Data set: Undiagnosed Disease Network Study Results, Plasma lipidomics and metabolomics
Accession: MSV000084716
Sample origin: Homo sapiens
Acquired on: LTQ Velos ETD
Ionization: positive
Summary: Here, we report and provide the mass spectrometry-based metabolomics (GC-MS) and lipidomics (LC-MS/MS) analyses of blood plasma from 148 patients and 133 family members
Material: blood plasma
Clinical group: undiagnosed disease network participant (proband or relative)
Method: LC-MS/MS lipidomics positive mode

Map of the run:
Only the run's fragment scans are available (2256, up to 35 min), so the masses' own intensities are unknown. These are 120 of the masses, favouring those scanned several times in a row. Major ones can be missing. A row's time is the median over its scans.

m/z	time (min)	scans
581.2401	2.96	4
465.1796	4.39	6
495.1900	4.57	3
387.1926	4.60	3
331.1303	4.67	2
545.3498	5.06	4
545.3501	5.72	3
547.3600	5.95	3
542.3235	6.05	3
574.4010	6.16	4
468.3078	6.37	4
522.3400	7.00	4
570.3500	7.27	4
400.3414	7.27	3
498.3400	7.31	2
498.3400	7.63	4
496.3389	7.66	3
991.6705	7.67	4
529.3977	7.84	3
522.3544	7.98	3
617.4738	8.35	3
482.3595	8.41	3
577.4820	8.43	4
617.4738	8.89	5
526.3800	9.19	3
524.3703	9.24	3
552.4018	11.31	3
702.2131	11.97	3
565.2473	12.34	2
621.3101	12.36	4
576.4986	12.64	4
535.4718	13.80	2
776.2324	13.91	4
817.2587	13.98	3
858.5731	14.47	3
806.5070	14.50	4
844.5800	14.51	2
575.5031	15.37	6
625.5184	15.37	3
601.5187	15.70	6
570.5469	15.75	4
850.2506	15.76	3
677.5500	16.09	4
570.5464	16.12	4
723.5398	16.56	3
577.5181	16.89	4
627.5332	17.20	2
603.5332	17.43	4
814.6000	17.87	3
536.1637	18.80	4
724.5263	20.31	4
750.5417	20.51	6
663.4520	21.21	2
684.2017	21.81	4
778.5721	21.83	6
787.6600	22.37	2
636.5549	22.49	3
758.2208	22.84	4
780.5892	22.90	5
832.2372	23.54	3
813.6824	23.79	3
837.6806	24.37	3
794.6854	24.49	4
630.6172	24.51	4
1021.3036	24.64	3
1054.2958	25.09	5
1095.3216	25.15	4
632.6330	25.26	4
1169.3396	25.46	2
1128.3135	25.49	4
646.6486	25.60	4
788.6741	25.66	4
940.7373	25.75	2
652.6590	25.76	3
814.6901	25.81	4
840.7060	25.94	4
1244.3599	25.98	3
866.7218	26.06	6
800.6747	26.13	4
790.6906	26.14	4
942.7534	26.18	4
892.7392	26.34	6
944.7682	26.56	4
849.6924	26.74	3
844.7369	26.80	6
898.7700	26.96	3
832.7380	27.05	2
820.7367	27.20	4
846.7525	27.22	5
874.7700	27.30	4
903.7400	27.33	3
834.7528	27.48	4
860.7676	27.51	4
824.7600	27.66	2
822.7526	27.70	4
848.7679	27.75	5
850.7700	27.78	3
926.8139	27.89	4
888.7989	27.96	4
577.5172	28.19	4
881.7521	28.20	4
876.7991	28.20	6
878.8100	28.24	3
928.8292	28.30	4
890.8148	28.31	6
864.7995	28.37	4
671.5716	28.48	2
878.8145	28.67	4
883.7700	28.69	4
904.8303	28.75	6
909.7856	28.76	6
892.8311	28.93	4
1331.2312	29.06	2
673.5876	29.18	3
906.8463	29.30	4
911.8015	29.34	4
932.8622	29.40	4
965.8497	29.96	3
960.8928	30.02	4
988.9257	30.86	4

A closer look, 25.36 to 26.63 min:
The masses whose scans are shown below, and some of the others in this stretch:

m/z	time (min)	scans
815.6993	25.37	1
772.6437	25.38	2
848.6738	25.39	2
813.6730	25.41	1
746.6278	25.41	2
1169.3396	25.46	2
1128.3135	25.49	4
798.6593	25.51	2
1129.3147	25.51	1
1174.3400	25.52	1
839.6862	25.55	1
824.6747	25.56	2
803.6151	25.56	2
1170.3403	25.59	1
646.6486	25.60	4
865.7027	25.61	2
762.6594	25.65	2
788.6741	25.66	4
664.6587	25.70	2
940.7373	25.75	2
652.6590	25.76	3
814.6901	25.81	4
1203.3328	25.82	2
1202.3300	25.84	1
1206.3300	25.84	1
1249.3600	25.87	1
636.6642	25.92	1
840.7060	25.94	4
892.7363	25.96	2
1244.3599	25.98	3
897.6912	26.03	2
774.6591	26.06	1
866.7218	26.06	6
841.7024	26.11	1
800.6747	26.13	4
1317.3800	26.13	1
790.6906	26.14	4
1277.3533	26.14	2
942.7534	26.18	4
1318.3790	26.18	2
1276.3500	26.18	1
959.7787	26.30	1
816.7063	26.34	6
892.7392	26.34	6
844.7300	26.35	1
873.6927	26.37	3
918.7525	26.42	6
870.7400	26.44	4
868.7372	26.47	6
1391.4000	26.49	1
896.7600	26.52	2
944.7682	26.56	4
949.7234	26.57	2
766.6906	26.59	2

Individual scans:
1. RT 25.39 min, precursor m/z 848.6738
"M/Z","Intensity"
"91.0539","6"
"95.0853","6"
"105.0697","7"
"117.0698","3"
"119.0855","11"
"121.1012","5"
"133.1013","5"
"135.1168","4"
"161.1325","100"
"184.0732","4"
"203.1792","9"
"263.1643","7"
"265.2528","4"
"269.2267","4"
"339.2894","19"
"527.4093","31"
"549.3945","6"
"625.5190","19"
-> Likely formula C54H86O6 ([M+NH4]+, ion C54H90NO6+). (p = 0.95).
Annotated peaks:
m/z 625.5190 C41H69O4+
m/z 549.3945 C36H53O4+
m/z 527.4093 C34H55O4+
m/z 339.2894 C21H39O3+
m/z 265.2528 C18H33O+
m/z 263.1643 C16H23O3+
m/z 203.1792 C15H23+
m/z 161.1325 C12H17+
m/z 135.1168 C10H15+
m/z 133.1013 C10H13+
m/z 121.1012 C9H13+
m/z 119.0855 C9H11+
m/z 105.0697 C8H9+
m/z 95.0853 C7H11+
m/z 91.0539 C7H7+

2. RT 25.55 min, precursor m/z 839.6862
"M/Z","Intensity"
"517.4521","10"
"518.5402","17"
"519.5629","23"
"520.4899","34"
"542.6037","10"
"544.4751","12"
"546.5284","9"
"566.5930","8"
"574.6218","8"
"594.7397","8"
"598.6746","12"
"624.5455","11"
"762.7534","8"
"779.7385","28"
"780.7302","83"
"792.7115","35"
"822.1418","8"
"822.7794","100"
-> Ion formula C52H91N2O6+; adduct and structure open. This ion alone may not settle the call. Some main peaks are unassigned, so the spectrum may be mixed.

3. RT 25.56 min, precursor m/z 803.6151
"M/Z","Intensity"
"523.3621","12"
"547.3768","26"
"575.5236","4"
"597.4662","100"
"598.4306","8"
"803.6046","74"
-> Tentative composition C50H84NaO6+. This scan alone may not settle the call.

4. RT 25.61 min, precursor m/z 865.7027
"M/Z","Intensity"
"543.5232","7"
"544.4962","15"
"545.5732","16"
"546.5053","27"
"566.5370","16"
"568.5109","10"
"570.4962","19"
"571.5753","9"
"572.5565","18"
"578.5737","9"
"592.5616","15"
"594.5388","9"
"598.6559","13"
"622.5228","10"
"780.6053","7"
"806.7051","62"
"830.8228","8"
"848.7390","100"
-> Tentative composition C54H93N2O6+. This ion alone may not settle the call.

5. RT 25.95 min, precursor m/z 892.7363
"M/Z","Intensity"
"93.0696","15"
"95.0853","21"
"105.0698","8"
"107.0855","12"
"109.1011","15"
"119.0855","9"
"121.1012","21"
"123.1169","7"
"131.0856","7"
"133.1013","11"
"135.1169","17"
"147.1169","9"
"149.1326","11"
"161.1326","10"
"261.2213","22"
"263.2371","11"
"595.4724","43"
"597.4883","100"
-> triacylglycerol; TG 54:8; C57H94O6; [M+NH4]+.
Annotated peaks:
m/z 597.4883 C39H65O4+
m/z 595.4724 C39H63O4+
m/z 263.2371 C18H31O+
m/z 261.2213 C18H29O+
m/z 161.1326 C12H17+
m/z 149.1326 C11H17+
m/z 147.1169 C11H15+
m/z 135.1169 C10H15+
m/z 133.1013 C10H13+
m/z 131.0856 C10H11+
m/z 123.1169 C9H15+
m/z 121.1012 C9H13+
m/z 119.0855 C9H11+
m/z 109.1011 C8H13+
m/z 107.0855 C8H11+
m/z 105.0698 C8H9+
m/z 95.0853 C7H11+
m/z 93.0696 C7H9+

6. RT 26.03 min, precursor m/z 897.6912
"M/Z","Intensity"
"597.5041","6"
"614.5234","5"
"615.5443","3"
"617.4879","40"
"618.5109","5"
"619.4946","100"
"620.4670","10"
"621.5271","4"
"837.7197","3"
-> Elutes with scan 5, and together they fit one molecule, C57H94O6, as [M+NH4]+ there and [M+Na]+ here. The ion is then C57H94NaO6+.
Annotated peaks:
m/z 619.4946 C38H67O6+
m/z 617.4879 C40H66NaO3+

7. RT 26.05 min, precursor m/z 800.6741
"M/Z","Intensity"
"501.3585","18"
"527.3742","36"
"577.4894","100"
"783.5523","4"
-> Ion formula C50H90NO6+; adduct and structure open. This scan alone may not settle the call. Some main peaks are unassigned, so the spectrum may be mixed.

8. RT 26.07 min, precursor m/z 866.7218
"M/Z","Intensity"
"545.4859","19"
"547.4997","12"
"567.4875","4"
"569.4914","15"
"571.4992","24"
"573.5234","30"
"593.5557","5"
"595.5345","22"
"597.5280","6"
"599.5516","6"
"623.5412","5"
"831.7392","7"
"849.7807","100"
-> Tentative composition C55H96NO6+. Some main peaks are unassigned, so the spectrum may be mixed.

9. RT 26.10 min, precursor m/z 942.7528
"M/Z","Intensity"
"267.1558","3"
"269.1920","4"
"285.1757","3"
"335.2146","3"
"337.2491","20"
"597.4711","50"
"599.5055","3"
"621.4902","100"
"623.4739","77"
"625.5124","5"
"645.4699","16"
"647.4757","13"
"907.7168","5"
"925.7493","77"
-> Ion formula C61H100NO6+; adduct and structure open. This scan alone may not settle the call. (p = 0.94).
Annotated peaks:
m/z 925.7493 C61H99NO5+•
m/z 907.7168 C61H95O5+ (H2O + NH3 lost)
m/z 621.4902 C44H63NO+•

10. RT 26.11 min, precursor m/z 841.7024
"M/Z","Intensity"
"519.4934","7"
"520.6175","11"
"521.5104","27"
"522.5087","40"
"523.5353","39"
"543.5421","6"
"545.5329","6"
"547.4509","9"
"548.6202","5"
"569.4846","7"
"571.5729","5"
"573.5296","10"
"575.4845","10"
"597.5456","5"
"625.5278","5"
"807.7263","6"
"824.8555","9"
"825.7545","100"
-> Tentative composition C52H93N2O6+. This ion alone may not settle the call.

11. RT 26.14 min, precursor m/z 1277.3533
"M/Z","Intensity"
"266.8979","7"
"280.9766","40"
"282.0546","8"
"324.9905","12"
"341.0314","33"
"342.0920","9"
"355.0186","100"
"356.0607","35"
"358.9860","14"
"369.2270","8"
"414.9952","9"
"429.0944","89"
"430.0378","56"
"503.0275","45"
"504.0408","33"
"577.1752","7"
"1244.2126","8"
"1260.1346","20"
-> Likely siloxane background ion. This scan alone may not settle the call. (p = 0.93)

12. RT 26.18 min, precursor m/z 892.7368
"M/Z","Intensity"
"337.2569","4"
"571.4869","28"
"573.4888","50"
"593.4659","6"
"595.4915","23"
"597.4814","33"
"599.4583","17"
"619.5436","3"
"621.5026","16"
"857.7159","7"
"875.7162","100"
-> Ion formula C57H98NO6+; adduct and structure open.

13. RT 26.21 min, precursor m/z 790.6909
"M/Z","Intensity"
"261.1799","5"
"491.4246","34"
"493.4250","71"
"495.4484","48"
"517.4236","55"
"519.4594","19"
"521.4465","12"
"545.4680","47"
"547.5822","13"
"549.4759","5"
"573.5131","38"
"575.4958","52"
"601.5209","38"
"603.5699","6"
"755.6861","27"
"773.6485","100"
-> Ion formula C49H92NO6+; adduct and structure open.

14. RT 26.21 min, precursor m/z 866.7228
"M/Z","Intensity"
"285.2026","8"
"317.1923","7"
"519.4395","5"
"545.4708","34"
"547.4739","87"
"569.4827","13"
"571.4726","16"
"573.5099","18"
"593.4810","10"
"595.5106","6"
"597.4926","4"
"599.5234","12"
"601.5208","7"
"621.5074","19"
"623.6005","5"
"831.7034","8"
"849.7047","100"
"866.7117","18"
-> Ion formula C55H96NO6+; adduct and structure open. (p = 0.91).
Annotated peaks:
m/z 621.5074 C38H69O6+
m/z 599.5234 C36H71O6+
m/z 573.5099 C34H69O6+
m/z 571.4726 C37H63O4+
m/z 545.4708 C39H61O+
m/z 519.4395 C33H59O4+

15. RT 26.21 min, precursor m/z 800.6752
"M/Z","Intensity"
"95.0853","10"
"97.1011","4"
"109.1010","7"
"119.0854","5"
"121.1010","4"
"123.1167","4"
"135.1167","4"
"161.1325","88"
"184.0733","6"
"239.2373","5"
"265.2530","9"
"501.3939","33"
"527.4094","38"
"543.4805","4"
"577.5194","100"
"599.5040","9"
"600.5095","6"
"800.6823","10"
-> Tentative composition C50H90NO6+.
Annotated peaks:
m/z 800.6823 C50H90NO6+ (precursor)
m/z 599.5040 C39H67O4+
m/z 577.5194 C37H69O4+
m/z 527.4094 C34H55O4+
m/z 501.3939 C32H53O4+
m/z 265.2530 C18H33O+
m/z 239.2373 C16H31O+
m/z 161.1325 C12H17+
m/z 135.1167 C10H15+
m/z 123.1167 C9H15+
m/z 121.1010 C9H13+
m/z 119.0854 C9H11+
m/z 109.1010 C8H13+
m/z 97.1011 C7H13+
m/z 95.0853 C7H11+

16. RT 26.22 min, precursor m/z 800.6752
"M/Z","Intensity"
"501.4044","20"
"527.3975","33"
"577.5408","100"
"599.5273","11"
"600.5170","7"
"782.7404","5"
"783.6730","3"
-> Tentative composition C50H90NO6+. This scan alone may not settle the call. (p = 0.84).
Annotated peaks:
m/z 600.5170 C35H70NO6+
m/z 599.5273 C39H69NO3+•
m/z 527.3975 C33H53NO4+•

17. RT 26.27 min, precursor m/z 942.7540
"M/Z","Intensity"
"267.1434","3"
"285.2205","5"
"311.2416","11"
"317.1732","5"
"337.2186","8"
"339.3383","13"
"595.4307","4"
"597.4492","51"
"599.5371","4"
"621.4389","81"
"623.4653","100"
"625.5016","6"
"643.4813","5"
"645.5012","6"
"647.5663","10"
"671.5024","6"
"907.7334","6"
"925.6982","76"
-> Tentative composition C61H100NO6+. (p = 0.80). Class: Glycerolipids.
Annotated peaks:
m/z 671.5024 C45H67O4+
m/z 623.4653 C40H63O5+
m/z 621.4389 C39H59NO5+•
m/z 597.4492 C38H61O5+
m/z 285.2205 C20H29O+

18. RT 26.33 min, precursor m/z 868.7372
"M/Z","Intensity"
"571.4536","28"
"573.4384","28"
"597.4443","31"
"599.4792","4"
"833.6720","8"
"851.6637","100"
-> Tentative composition C55H98NO6+. This scan alone may not settle the call. Some main peaks are unassigned, so the spectrum may be mixed.

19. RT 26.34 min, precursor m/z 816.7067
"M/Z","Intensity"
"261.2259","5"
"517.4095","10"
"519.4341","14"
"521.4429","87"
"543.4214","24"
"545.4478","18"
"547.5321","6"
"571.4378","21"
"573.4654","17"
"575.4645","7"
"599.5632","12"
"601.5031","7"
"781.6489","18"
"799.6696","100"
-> Ion formula C51H94NO6+; adduct and structure open.

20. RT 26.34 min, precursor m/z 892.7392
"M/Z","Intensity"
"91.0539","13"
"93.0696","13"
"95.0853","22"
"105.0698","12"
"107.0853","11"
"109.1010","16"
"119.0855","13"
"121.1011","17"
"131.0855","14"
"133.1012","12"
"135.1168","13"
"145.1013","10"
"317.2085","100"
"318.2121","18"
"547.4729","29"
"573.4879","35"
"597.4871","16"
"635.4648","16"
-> Ion formula C57H98NO6+; adduct and structure open. (p = 1.00).
Annotated peaks:
m/z 635.4648 C41H63O5+
m/z 597.4871 C39H65O4+
m/z 573.4879 C37H65O4+
m/z 547.4729 C35H63O4+
m/z 145.1013 C11H13+
m/z 135.1168 C10H15+
m/z 133.1012 C10H13+
m/z 131.0855 C10H11+
m/z 121.1011 C9H13+
m/z 119.0855 C9H11+
m/z 109.1010 C8H13+
m/z 107.0853 C8H11+
m/z 105.0698 C8H9+
m/z 95.0853 C7H11+
m/z 93.0696 C7H9+
m/z 91.0539 C7H7+

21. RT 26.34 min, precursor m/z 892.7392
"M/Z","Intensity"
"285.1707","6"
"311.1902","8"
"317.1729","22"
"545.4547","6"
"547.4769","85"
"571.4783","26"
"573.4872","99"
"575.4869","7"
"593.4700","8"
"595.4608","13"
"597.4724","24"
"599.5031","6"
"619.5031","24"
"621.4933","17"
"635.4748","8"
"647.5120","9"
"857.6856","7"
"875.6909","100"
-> Tentative composition C57H98NO6+.

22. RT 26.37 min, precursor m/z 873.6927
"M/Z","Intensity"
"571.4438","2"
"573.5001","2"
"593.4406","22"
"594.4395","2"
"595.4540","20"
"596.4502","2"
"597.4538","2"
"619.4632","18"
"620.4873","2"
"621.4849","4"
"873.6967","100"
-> Tentative composition C55H94NaO6+. This scan alone may not settle the call.

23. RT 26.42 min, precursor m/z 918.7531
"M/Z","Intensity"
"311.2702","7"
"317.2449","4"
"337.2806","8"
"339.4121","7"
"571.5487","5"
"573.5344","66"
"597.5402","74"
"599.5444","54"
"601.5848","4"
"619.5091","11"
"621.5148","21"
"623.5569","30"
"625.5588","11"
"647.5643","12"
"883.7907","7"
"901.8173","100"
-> Tentative composition C59H100NO6+. (p = 0.84).
Annotated peaks:
m/z 647.5643 C44H73NO2+•
m/z 625.5588 C45H71N+•
m/z 623.5569 C46H71+
m/z 619.5091 C42H67O3+
m/z 599.5444 C43H69N+•
m/z 597.5402 C44H69+

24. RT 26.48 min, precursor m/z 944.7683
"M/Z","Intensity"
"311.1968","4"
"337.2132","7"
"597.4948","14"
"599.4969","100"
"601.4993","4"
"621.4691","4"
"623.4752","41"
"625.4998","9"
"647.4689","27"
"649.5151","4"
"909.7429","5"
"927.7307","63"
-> Ion formula C61H102NO6+; adduct and structure open. Some main peaks are unassigned, so the spectrum may be mixed.

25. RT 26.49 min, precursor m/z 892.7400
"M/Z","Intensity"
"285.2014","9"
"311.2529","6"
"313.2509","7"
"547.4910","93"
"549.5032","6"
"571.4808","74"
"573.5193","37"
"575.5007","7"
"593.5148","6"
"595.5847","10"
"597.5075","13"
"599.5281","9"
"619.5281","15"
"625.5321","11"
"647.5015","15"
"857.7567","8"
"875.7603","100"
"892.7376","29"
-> Tentative composition C57H98NO6+. This scan alone may not settle the call. (p = 0.78).
Annotated peaks:
m/z 892.7376 C57H98NO6+ (precursor)
m/z 647.5015 C43H67O4+
m/z 619.5281 C39H71O5+
m/z 597.5075 C36H69O6+
m/z 593.5148 C37H69O5+
m/z 575.5007 C37H67O4+
m/z 549.5032 C39H65O+
m/z 547.4910 C32H67O6+

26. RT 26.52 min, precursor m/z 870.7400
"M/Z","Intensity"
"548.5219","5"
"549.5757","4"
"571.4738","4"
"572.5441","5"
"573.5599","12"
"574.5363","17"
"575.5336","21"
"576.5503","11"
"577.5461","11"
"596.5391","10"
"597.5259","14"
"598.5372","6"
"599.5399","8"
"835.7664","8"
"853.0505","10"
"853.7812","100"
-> Tentative composition C55H98NO6+. What was isolated is the M+2 isotope of that ion.

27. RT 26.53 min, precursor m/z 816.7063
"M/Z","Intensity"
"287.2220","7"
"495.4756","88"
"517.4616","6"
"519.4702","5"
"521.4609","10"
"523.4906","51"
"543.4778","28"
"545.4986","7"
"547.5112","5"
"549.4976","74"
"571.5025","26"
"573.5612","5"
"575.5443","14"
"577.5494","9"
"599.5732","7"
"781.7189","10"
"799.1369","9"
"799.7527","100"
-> Tentative composition C51H94NO6+.

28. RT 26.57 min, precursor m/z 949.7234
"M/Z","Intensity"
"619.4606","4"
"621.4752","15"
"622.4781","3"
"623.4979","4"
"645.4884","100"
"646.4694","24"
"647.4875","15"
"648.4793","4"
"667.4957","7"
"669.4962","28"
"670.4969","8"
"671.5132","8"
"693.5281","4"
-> Tentative composition C61H98NaO6+.
Annotated peaks:
m/z 671.5132 C47H68NaO+
m/z 646.4694 C44H63NaO2+•
m/z 645.4884 C43H65O4+

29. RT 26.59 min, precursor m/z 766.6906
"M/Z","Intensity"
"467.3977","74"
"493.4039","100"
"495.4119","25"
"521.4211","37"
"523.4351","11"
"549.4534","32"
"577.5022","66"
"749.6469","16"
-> Tentative composition C47H92NO6+. Some main peaks are unassigned, so the spectrum may be mixed.

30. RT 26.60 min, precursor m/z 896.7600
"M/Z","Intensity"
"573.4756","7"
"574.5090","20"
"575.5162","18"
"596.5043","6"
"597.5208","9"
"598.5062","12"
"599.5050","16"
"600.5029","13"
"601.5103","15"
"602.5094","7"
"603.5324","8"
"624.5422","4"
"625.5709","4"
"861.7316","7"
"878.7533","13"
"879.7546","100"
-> Tentative composition C57H100NO6+. What was isolated is the M+2 isotope of that ion.

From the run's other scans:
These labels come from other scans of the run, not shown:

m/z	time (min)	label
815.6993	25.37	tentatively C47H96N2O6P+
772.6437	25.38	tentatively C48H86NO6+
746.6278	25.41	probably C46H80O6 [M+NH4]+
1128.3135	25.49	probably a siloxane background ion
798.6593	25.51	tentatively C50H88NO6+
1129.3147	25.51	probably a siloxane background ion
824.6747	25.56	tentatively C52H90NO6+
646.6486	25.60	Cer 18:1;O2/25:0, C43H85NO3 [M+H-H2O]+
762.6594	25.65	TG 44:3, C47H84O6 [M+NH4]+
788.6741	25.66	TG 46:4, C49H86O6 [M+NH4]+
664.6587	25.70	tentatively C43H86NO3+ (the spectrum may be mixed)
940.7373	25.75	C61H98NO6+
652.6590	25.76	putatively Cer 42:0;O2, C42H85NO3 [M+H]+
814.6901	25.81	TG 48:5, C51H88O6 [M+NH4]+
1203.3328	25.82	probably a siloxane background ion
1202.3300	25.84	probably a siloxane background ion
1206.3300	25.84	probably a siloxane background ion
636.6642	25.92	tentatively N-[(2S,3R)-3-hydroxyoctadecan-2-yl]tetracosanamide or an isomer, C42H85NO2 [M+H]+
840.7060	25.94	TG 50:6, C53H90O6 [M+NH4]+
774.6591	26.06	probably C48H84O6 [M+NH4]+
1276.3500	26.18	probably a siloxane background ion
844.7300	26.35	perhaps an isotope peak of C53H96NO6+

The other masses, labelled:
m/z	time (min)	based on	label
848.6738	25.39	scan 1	probably C54H86O6 [M+NH4]+
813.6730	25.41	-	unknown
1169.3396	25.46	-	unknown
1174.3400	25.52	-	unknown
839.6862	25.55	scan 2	probably C52H91N2O6+ (the spectrum may be mixed)
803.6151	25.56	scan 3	tentatively C50H84NaO6+
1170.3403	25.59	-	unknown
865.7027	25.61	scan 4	tentatively C54H93N2O6+
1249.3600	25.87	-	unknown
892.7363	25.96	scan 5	TG 54:8, C57H94O6 [M+NH4]+
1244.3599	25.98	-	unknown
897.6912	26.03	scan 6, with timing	probably [M+Na]+ of the molecule that gives 892.7363 (TG 54:8)
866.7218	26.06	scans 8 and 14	tentatively C55H96NO6+ (the spectrum may be mixed)
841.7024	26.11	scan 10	tentatively C52H93N2O6+
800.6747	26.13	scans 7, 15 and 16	probably C50H90NO6+ (the spectrum may be mixed)
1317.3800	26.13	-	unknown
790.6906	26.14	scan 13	probably C49H92NO6+
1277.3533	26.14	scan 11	probably a siloxane background ion
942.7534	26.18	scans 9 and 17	probably C61H100NO6+
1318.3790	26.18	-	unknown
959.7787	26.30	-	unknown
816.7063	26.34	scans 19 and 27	probably C51H94NO6+
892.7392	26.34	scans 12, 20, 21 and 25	probably C57H98NO6+
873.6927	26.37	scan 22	tentatively C55H94NaO6+
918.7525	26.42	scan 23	tentatively C59H100NO6+
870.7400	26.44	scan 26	perhaps an isotope peak of C55H98NO6+
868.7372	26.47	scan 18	tentatively C55H98NO6+ (the spectrum may be mixed)
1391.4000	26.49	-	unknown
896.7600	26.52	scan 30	perhaps an isotope peak of C57H100NO6+
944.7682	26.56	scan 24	probably C61H102NO6+ (the spectrum may be mixed)
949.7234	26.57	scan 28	tentatively C61H98NaO6+
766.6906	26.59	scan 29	tentatively C47H92NO6+ (the spectrum may be mixed)

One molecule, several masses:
- At 25.96 min, 2 masses probably come from one molecule, TG 54:8 (C57H94O6): 892.7363 [M+NH4]+ and 897.6912 [M+Na]+.